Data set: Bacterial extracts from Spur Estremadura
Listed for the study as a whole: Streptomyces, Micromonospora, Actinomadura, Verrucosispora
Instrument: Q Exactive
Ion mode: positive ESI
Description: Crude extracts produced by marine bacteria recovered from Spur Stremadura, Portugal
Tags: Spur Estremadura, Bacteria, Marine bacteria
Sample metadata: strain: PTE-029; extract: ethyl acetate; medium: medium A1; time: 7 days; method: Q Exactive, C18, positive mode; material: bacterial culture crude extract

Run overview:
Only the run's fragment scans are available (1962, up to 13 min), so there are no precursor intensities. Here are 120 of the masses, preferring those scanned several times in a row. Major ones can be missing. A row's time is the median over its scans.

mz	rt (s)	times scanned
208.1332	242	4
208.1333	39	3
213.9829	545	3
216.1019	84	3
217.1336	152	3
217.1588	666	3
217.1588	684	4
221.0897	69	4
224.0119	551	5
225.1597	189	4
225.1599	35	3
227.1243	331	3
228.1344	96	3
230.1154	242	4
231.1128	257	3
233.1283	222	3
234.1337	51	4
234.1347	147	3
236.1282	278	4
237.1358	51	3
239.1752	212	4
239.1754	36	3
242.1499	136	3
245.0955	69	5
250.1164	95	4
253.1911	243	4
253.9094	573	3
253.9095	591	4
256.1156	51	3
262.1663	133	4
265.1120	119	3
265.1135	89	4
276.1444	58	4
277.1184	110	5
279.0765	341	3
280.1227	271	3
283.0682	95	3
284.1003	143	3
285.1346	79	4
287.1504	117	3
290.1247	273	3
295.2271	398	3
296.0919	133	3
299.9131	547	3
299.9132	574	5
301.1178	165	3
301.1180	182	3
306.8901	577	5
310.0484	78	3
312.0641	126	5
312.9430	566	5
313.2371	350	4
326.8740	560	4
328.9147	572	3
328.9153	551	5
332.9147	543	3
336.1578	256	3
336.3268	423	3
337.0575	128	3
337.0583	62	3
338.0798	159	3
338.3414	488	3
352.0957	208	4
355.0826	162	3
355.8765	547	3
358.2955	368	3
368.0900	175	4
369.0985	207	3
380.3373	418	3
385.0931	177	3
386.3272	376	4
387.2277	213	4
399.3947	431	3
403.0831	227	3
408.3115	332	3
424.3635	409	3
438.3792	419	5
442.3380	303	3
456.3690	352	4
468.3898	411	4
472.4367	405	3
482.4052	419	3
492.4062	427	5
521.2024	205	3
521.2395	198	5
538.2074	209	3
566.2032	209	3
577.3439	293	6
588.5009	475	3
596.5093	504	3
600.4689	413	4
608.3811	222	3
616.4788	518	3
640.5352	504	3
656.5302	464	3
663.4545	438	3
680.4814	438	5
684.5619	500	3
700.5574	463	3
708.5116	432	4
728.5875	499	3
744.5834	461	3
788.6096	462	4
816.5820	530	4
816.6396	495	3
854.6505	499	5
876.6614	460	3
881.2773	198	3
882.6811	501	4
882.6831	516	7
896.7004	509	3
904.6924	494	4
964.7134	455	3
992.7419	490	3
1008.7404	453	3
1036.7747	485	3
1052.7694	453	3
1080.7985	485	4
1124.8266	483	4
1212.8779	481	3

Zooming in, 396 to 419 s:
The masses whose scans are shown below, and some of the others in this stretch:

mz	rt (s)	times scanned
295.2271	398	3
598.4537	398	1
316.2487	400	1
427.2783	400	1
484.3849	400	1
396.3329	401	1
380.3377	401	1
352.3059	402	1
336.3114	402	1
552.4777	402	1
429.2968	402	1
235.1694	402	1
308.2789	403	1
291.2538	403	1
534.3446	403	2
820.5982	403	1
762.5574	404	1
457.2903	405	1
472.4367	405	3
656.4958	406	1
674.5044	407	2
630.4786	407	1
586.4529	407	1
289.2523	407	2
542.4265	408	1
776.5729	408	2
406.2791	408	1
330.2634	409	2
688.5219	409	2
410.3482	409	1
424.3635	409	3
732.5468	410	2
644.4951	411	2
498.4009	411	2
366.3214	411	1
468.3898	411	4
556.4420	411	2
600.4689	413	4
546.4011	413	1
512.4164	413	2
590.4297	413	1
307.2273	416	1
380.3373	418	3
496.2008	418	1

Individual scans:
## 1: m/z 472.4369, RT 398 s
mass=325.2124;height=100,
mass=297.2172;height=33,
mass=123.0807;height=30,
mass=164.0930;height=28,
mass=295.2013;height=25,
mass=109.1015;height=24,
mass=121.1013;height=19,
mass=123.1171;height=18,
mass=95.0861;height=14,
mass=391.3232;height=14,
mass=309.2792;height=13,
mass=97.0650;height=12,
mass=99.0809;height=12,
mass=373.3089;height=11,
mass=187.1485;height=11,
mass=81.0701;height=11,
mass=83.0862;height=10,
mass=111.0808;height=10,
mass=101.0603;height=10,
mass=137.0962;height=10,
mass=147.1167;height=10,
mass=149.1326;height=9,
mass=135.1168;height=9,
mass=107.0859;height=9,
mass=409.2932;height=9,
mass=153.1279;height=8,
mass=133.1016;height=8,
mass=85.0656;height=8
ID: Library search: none. No formula scored well. Fragments with one fitting formula: 153.1279 C10H17O+, 149.1326 C11H17+, 147.1167 C11H15+, 137.0962 C9H13O+, 135.1168 C10H15+, 133.1016 C10H13+, 123.1171 C9H15+, 123.0807 C8H11O+, 121.1013 C9H13+, 111.0808 C7H11O+, 109.1015 C8H13+, 107.0859 C8H11+, 101.0603 C5H9O2+, 99.0809 C6H11O+, 97.0650 C6H9O+, 95.0861 C7H11+, 85.0656 C5H9O+, 83.0862 C6H11+, 81.0701 C6H9+.

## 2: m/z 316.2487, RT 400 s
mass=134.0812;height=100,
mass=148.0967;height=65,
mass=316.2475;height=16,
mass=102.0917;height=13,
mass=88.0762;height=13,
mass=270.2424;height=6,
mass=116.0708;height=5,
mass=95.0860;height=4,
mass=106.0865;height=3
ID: The ion is C17H34NO4+. Estimated probability 0.99.
Peak formulas, by exact mass: 316.2475 precursor | 270.2424 C16H32NO2+ | 148.0967 C6H14NO3+ | 134.0812 C5H12NO3+ | 116.0708 C5H10NO2+ | 102.0917 C5H12NO+ | 88.0762 C4H10NO+

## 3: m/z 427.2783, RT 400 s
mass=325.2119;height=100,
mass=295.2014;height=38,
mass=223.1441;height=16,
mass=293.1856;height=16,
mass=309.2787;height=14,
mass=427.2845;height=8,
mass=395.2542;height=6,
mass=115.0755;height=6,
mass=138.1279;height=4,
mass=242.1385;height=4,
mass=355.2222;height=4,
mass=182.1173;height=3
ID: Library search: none. Ranked ion formulas (unconfirmed): C22H39N2O6+, score 0.08. Fragments with one fitting formula: 115.0755 C6H11O2+.

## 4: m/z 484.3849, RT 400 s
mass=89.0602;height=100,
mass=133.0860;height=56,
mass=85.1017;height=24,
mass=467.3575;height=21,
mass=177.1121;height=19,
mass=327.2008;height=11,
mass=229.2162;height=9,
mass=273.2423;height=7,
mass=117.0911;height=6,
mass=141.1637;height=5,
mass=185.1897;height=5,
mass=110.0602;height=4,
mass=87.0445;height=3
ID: Tentatively CCCCCCCCCCOCCOCCOCCOCCOCCOCCOCCO or a related isomer (C24H50O8, [M+NH4]+). Estimated probability 0.66.
Peak formulas, by exact mass: 467.3575 C24H51O8+ | 327.2008 C14H31O8+ | 229.2162 C14H29O2+ | 185.1897 C12H25O+ | 177.1121 C8H17O4+ | 141.1637 C10H21+ | 133.0860 C6H13O3+ | 117.0911 C6H13O2+ | 89.0602 C4H9O2+ | 85.1017 C6H13+

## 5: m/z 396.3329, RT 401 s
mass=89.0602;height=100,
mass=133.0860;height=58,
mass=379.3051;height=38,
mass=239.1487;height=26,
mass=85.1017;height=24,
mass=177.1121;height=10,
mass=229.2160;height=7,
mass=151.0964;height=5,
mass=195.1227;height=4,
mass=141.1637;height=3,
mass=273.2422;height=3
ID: Tentatively 2-[2-[2-[2-(2-decoxyethoxy)ethoxy]ethoxy]ethoxy]ethanol, CCCCCCCCCCOCCOCCOCCOCCOCCO or a related isomer (C20H42O6, [M+NH4]+). Estimated probability 0.51.
Peak formulas, by exact mass: 379.3051 C20H43O6+ | 239.1487 C10H23O6+ | 177.1121 C8H17O4+ | 151.0964 C6H15O4+ | 133.0860 C6H13O3+ | 89.0602 C4H9O2+ | 85.1017 C6H13+

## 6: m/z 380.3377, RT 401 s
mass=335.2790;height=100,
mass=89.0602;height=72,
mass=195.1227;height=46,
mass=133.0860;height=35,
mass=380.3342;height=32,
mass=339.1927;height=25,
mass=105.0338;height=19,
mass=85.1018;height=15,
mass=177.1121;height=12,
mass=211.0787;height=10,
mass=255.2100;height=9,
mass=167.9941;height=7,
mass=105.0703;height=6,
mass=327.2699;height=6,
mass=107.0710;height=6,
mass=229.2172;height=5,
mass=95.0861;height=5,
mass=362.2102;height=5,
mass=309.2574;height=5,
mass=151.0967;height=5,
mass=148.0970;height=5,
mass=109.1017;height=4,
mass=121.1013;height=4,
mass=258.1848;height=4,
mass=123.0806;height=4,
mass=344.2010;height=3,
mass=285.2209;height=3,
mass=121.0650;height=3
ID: Tentatively 3,6,9,12-Tetraoxatetracosan-1-ol, CCCCCCCCCCCCOCCOCCOCCOCCO or a related isomer (C20H42O5, [M+NH4]+). A better scan would help confirm this. Estimated probability 0.61.
Peak formulas, by exact mass: 380.3342 precursor | 335.2790 C18H39O5+ | 195.1227 C8H19O5+ | 151.0967 C6H15O4+ | 121.1013 C9H13+ | 109.1017 C8H13+ | 107.0710 C4H11O3+ | 105.0703 C8H9+ | 95.0861 C7H11+ | 85.1018 C6H13+

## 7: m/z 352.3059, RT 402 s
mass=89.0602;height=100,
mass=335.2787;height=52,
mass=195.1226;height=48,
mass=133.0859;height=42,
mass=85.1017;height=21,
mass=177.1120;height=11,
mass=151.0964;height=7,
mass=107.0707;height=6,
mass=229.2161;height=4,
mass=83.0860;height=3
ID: C18H42NO5+; most likely C18H38O5 as [M+NH4]+. No structure assigned. Estimated probability 0.99.
Peak formulas, by exact mass: 335.2787 C18H39O5+ | 195.1226 C8H19O5+ | 151.0964 C6H15O4+ | 107.0707 C4H11O3+ | 85.1017 C6H13+
Possible structures for C18H38O5 [M+NH4]+ (probability): 2-[2-[2-(2-decoxyethoxy)ethoxy]ethoxy]ethanol, CCCCCCCCCCOCCOCCOCCOCCO, p=0.37 | 2-[2-[2-[2-(8-methylnonoxy)ethoxy]ethoxy]ethoxy]ethanol, CC(C)CCCCCCCOCCOCCOCCOCCO, p=0.05 | not listed, p=0.58

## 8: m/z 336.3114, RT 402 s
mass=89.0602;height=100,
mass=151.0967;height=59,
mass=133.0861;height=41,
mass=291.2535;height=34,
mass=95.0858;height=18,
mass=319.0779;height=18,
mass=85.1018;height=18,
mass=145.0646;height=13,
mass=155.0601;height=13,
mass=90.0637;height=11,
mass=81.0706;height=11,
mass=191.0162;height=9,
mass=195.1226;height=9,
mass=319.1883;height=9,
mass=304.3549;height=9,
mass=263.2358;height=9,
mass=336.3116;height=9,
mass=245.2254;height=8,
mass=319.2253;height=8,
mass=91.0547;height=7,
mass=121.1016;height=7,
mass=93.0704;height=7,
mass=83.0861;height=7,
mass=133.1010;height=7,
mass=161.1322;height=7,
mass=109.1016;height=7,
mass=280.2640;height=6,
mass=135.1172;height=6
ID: Likely Triethylene Glycol Monododecyl Ether, CCCCCCCCCCCCOCCOCCOCCO or a close isomer (C18H38O4, [M+NH4]+). Estimated probability 0.83.
Peak formulas, by exact mass: 336.3116 precursor | 291.2535 C16H35O4+ | 161.1322 C12H17+ | 151.0967 C6H15O4+ | 135.1172 C10H15+ | 133.1010 C10H13+ | 121.1016 C9H13+ | 109.1016 C8H13+ | 95.0858 C7H11+ | 93.0704 C7H9+ | 91.0547 C7H7+ | 85.1018 C6H13+ | 83.0861 C6H11+ | 81.0706 C6H9+
Possible structures for C18H38O4 [M+NH4]+ (probability): Triethylene Glycol Monododecyl Ether, CCCCCCCCCCCCOCCOCCOCCO, p=0.41 | not listed, p=0.59

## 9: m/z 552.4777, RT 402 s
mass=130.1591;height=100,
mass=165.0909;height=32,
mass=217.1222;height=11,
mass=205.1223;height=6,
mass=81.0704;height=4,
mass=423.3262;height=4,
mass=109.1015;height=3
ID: Tentative composition C37H62NO2+. Estimated probability 0.59.
Peak formulas, by exact mass: 217.1222 C14H17O2+ | 205.1223 C13H17O2+ | 165.0909 C10H13O2+ | 130.1591 C8H20N+ | 81.0704 C6H9+

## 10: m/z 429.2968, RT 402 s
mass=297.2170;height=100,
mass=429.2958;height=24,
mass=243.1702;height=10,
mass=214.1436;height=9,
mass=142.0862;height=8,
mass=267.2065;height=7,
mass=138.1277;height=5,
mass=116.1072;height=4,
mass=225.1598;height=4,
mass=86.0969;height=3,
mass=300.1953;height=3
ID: C22H41N2O6+; most likely C22H40N2O6 as [M+H]+. No structure assigned. Estimated probability 0.76.
Peak formulas, by exact mass: 429.2958 precursor | 297.2170 C16H29N2O3+ | 267.2065 C15H27N2O2+ | 243.1702 C12H23N2O3+ | 214.1436 C11H20NO3+ | 142.0862 C7H12NO2+ | 138.1277 C9H16N+ | 116.1072 C6H14NO+

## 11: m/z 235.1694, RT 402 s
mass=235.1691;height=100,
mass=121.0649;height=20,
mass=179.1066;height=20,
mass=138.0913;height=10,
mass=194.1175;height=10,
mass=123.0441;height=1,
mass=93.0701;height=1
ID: C15H23O2+; most likely C15H22O2 as [M+H]+. No structure assigned. Estimated probability 0.74.
Peak formulas, by exact mass: 235.1691 precursor | 179.1066 C11H15O2+ | 123.0441 C7H7O2+ | 121.0649 C8H9O+

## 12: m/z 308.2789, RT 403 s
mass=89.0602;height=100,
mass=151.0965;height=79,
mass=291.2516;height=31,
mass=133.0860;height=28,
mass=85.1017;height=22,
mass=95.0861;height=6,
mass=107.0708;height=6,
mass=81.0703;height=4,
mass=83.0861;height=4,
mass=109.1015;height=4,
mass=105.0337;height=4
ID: Tentatively 2-[2-(2-decoxyethoxy)ethoxy]ethanol, CCCCCCCCCCOCCOCCOCCO or a related isomer (C16H34O4, [M+NH4]+). Estimated probability 0.56.
Peak formulas, by exact mass: 291.2516 C16H35O4+ | 151.0965 C6H15O4+ | 107.0708 C4H11O3+ | 95.0861 C7H11+ | 85.1017 C6H13+ | 83.0861 C6H11+ | 81.0703 C6H9+

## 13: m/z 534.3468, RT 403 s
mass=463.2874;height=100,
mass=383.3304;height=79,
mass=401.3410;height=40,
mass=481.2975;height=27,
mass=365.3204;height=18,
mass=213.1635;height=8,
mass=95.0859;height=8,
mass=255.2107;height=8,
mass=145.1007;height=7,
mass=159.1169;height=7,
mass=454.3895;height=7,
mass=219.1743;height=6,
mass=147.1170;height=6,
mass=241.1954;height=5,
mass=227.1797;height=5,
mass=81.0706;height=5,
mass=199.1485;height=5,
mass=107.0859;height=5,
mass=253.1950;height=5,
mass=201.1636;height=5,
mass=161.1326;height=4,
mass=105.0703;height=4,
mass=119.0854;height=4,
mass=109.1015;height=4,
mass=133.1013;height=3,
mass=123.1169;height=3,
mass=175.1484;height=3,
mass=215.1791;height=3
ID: C27H52NO7S+; most likely C27H48O7S as [M+NH4]+. No structure assigned.

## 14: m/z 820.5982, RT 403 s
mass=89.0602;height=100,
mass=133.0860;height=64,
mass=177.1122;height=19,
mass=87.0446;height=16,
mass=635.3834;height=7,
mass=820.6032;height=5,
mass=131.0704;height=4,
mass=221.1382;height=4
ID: C40H86NO15+; most likely C40H82O15 as [M+NH4]+. No structure assigned. Estimated probability 0.80. Likely class: Organooxygen compounds. A better scan would help confirm this.
Peak formulas, by exact mass: 820.6032 precursor | 635.3834 C28H59O15+ | 221.1382 C10H21O5+ | 177.1122 C8H17O4+ | 133.0860 C6H13O3+ | 131.0704 C6H11O3+ | 89.0602 C4H9O2+ | 87.0446 C4H7O2+
Possible structures for C40H82O15 [M+NH4]+ (probability): CCCCCCCCCCCCOCCOCCOCCOCCOCCOCCOCCOCCOCCOCCOCCOCCOCCOCCO, p=0.39 | not listed, p=0.61

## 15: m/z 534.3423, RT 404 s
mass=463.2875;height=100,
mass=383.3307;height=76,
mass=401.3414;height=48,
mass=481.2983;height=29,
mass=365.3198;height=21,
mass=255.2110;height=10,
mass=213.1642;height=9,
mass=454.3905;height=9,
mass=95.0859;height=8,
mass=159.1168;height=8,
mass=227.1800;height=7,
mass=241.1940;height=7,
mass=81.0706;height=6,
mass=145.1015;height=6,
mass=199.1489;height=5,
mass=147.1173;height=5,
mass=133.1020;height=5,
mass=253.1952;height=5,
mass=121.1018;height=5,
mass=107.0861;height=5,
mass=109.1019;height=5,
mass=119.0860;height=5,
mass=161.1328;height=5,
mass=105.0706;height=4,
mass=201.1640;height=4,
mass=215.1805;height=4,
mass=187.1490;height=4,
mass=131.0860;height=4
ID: C27H52NO7S+; most likely C27H48O7S as [M+NH4]+. No structure assigned.

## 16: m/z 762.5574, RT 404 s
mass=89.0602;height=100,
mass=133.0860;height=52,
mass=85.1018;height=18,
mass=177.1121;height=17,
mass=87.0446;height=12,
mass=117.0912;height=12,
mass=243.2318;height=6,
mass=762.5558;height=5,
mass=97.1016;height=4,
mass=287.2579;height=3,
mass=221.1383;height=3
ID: Tentative composition C37H80NO14+. Estimated probability 0.60.
Peak formulas, by exact mass: 762.5558 precursor | 243.2318 C15H31O2+ | 177.1121 C8H17O4+ | 133.0860 C6H13O3+ | 117.0912 C6H13O2+ | 89.0602 C4H9O2+ | 87.0446 C4H7O2+ | 85.1018 C6H13+
Possible structures for C37H76O14 [M+NH4]+ (probability): CCCCCCCCCCOCC(C)OCCOCCOCCOCCOCCOCCOCCOCCOCCOCCOCCOCCO (in silico), p=0.12 | CCCCCCCCCCCOCCOCCOCCOCCOCCOCCOCCOCCOCCOCCOCCOCCOCCO, p=0.03 | not listed, p=0.85

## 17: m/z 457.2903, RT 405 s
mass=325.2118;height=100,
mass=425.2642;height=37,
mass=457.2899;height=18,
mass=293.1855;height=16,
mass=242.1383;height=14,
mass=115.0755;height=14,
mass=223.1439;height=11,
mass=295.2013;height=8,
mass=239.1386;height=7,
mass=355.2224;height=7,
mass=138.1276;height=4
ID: Tentative composition C23H41N2O7+. Estimated probability 0.68.
Peak formulas, by exact mass: 457.2899 precursor | 425.2642 C22H37N2O6+ | 355.2224 C18H31N2O5+ | 325.2118 C17H29N2O4+ | 295.2013 C16H27N2O3+ | 293.1855 C16H25N2O3+ | 242.1383 C12H20NO4+ | 239.1386 C12H19N2O3+ | 223.1439 C12H19N2O2+ | 138.1276 C9H16N+ | 115.0755 C6H11O2+

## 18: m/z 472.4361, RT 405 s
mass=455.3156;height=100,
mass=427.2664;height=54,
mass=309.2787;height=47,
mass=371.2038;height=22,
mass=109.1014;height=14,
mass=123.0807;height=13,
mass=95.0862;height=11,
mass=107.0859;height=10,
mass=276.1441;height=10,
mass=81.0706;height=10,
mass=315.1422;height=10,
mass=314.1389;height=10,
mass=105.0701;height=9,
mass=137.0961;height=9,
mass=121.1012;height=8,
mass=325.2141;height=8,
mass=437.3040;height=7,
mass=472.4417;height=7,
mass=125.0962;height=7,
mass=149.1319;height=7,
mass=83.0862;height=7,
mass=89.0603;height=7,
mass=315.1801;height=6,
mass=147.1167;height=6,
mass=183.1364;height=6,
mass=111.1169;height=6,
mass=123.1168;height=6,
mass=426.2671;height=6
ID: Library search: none. No formula scored well. Fragments with one fitting formula: 149.1319 C11H17+, 147.1167 C11H15+, 125.0962 C8H13O+, 123.1168 C9H15+, 123.0807 C8H11O+, 121.1012 C9H13+, 111.1169 C8H15+, 109.1014 C8H13+, 107.0859 C8H11+, 105.0701 C8H9+, 95.0862 C7H11+, 89.0603 C4H9O2+, 83.0862 C6H11+, 81.0706 C6H9+.

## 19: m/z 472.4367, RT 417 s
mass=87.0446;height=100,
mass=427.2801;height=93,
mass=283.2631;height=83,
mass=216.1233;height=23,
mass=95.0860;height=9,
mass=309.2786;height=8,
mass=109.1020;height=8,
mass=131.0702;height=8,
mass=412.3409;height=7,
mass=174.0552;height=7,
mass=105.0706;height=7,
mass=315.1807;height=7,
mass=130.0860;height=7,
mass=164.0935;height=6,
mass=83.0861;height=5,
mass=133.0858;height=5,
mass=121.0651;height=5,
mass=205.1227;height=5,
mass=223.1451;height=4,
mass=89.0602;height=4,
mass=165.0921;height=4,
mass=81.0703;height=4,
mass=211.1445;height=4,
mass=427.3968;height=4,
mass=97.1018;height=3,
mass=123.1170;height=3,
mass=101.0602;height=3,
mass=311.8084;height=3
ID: Tentative composition C28H58NO4+. Estimated probability 0.59.
Peak formulas, by exact mass: 283.2631 C18H35O2+ | 131.0702 C6H11O3+ | 130.0860 C6H12NO2+ | 121.0651 C8H9O+ | 109.1020 C8H13+ | 105.0706 C8H9+ | 95.0860 C7H11+ | 87.0446 C4H7O2+ | 83.0861 C6H11+ | 81.0703 C6H9+

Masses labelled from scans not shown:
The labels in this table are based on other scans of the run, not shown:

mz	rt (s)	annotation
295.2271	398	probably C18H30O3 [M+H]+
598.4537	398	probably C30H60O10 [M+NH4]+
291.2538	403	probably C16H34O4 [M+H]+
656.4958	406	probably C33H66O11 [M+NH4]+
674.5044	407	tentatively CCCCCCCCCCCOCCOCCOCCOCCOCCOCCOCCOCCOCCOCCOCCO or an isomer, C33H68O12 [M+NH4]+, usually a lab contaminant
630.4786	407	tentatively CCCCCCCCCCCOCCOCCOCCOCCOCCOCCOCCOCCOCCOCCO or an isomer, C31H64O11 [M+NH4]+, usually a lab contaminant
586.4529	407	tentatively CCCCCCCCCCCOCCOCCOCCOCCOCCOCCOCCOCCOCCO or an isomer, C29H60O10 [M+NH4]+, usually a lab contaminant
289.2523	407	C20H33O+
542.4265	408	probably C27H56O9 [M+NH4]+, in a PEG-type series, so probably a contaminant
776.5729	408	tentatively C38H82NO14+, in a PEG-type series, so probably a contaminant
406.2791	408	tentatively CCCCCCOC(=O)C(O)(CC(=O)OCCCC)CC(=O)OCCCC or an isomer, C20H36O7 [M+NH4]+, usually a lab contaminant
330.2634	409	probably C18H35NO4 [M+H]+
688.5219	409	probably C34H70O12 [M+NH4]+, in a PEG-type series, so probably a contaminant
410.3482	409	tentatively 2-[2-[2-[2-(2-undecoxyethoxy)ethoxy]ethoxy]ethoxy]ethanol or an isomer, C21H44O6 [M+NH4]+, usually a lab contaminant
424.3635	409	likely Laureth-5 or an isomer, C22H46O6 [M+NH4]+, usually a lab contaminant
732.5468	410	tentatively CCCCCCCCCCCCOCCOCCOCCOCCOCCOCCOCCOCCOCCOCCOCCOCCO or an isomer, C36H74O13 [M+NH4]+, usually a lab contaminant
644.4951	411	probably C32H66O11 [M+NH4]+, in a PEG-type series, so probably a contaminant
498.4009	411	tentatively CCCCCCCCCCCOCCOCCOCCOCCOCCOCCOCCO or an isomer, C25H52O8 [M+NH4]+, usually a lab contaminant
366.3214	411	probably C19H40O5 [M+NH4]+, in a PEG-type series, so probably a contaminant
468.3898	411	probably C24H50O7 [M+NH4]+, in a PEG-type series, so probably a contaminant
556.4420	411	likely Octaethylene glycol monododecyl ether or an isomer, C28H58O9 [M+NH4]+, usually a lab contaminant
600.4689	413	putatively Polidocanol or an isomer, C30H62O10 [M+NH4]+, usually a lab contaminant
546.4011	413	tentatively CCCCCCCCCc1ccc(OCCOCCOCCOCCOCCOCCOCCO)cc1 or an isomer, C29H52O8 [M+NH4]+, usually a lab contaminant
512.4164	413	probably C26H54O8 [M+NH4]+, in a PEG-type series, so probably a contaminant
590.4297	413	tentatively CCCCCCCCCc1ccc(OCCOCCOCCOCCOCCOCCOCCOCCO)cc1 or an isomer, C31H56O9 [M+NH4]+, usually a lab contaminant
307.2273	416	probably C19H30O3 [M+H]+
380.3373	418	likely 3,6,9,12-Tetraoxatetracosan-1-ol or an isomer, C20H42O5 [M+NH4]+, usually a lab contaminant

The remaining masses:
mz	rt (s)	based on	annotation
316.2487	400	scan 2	C17H34NO4+
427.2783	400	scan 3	unassigned
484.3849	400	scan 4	tentatively CCCCCCCCCCOCCOCCOCCOCCOCCOCCOCCO or an isomer, C24H50O8 [M+NH4]+, usually a lab contaminant
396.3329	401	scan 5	tentatively 2-[2-[2-[2-(2-decoxyethoxy)ethoxy]ethoxy]ethoxy]ethanol or an isomer, C20H42O6 [M+NH4]+, usually a lab contaminant
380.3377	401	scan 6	tentatively 3,6,9,12-Tetraoxatetracosan-1-ol or an isomer, C20H42O5 [M+NH4]+, usually a lab contaminant
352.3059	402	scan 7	probably C18H38O5 [M+NH4]+
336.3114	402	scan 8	likely Triethylene Glycol Monododecyl Ether or an isomer, C18H38O4 [M+NH4]+, usually a lab contaminant
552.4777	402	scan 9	tentatively C37H62NO2+
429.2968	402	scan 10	probably C22H40N2O6 [M+H]+
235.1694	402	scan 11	probably C15H22O2 [M+H]+
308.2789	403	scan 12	tentatively 2-[2-(2-decoxyethoxy)ethoxy]ethanol or an isomer, C16H34O4 [M+NH4]+, usually a lab contaminant
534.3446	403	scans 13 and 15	probably C27H48O7S [M+NH4]+
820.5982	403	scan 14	probably C40H82O15 [M+NH4]+, in a PEG-type series, so probably a contaminant
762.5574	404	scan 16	tentatively C37H80NO14+
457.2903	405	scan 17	tentatively C23H41N2O7+
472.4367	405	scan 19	tentatively C28H58NO4+
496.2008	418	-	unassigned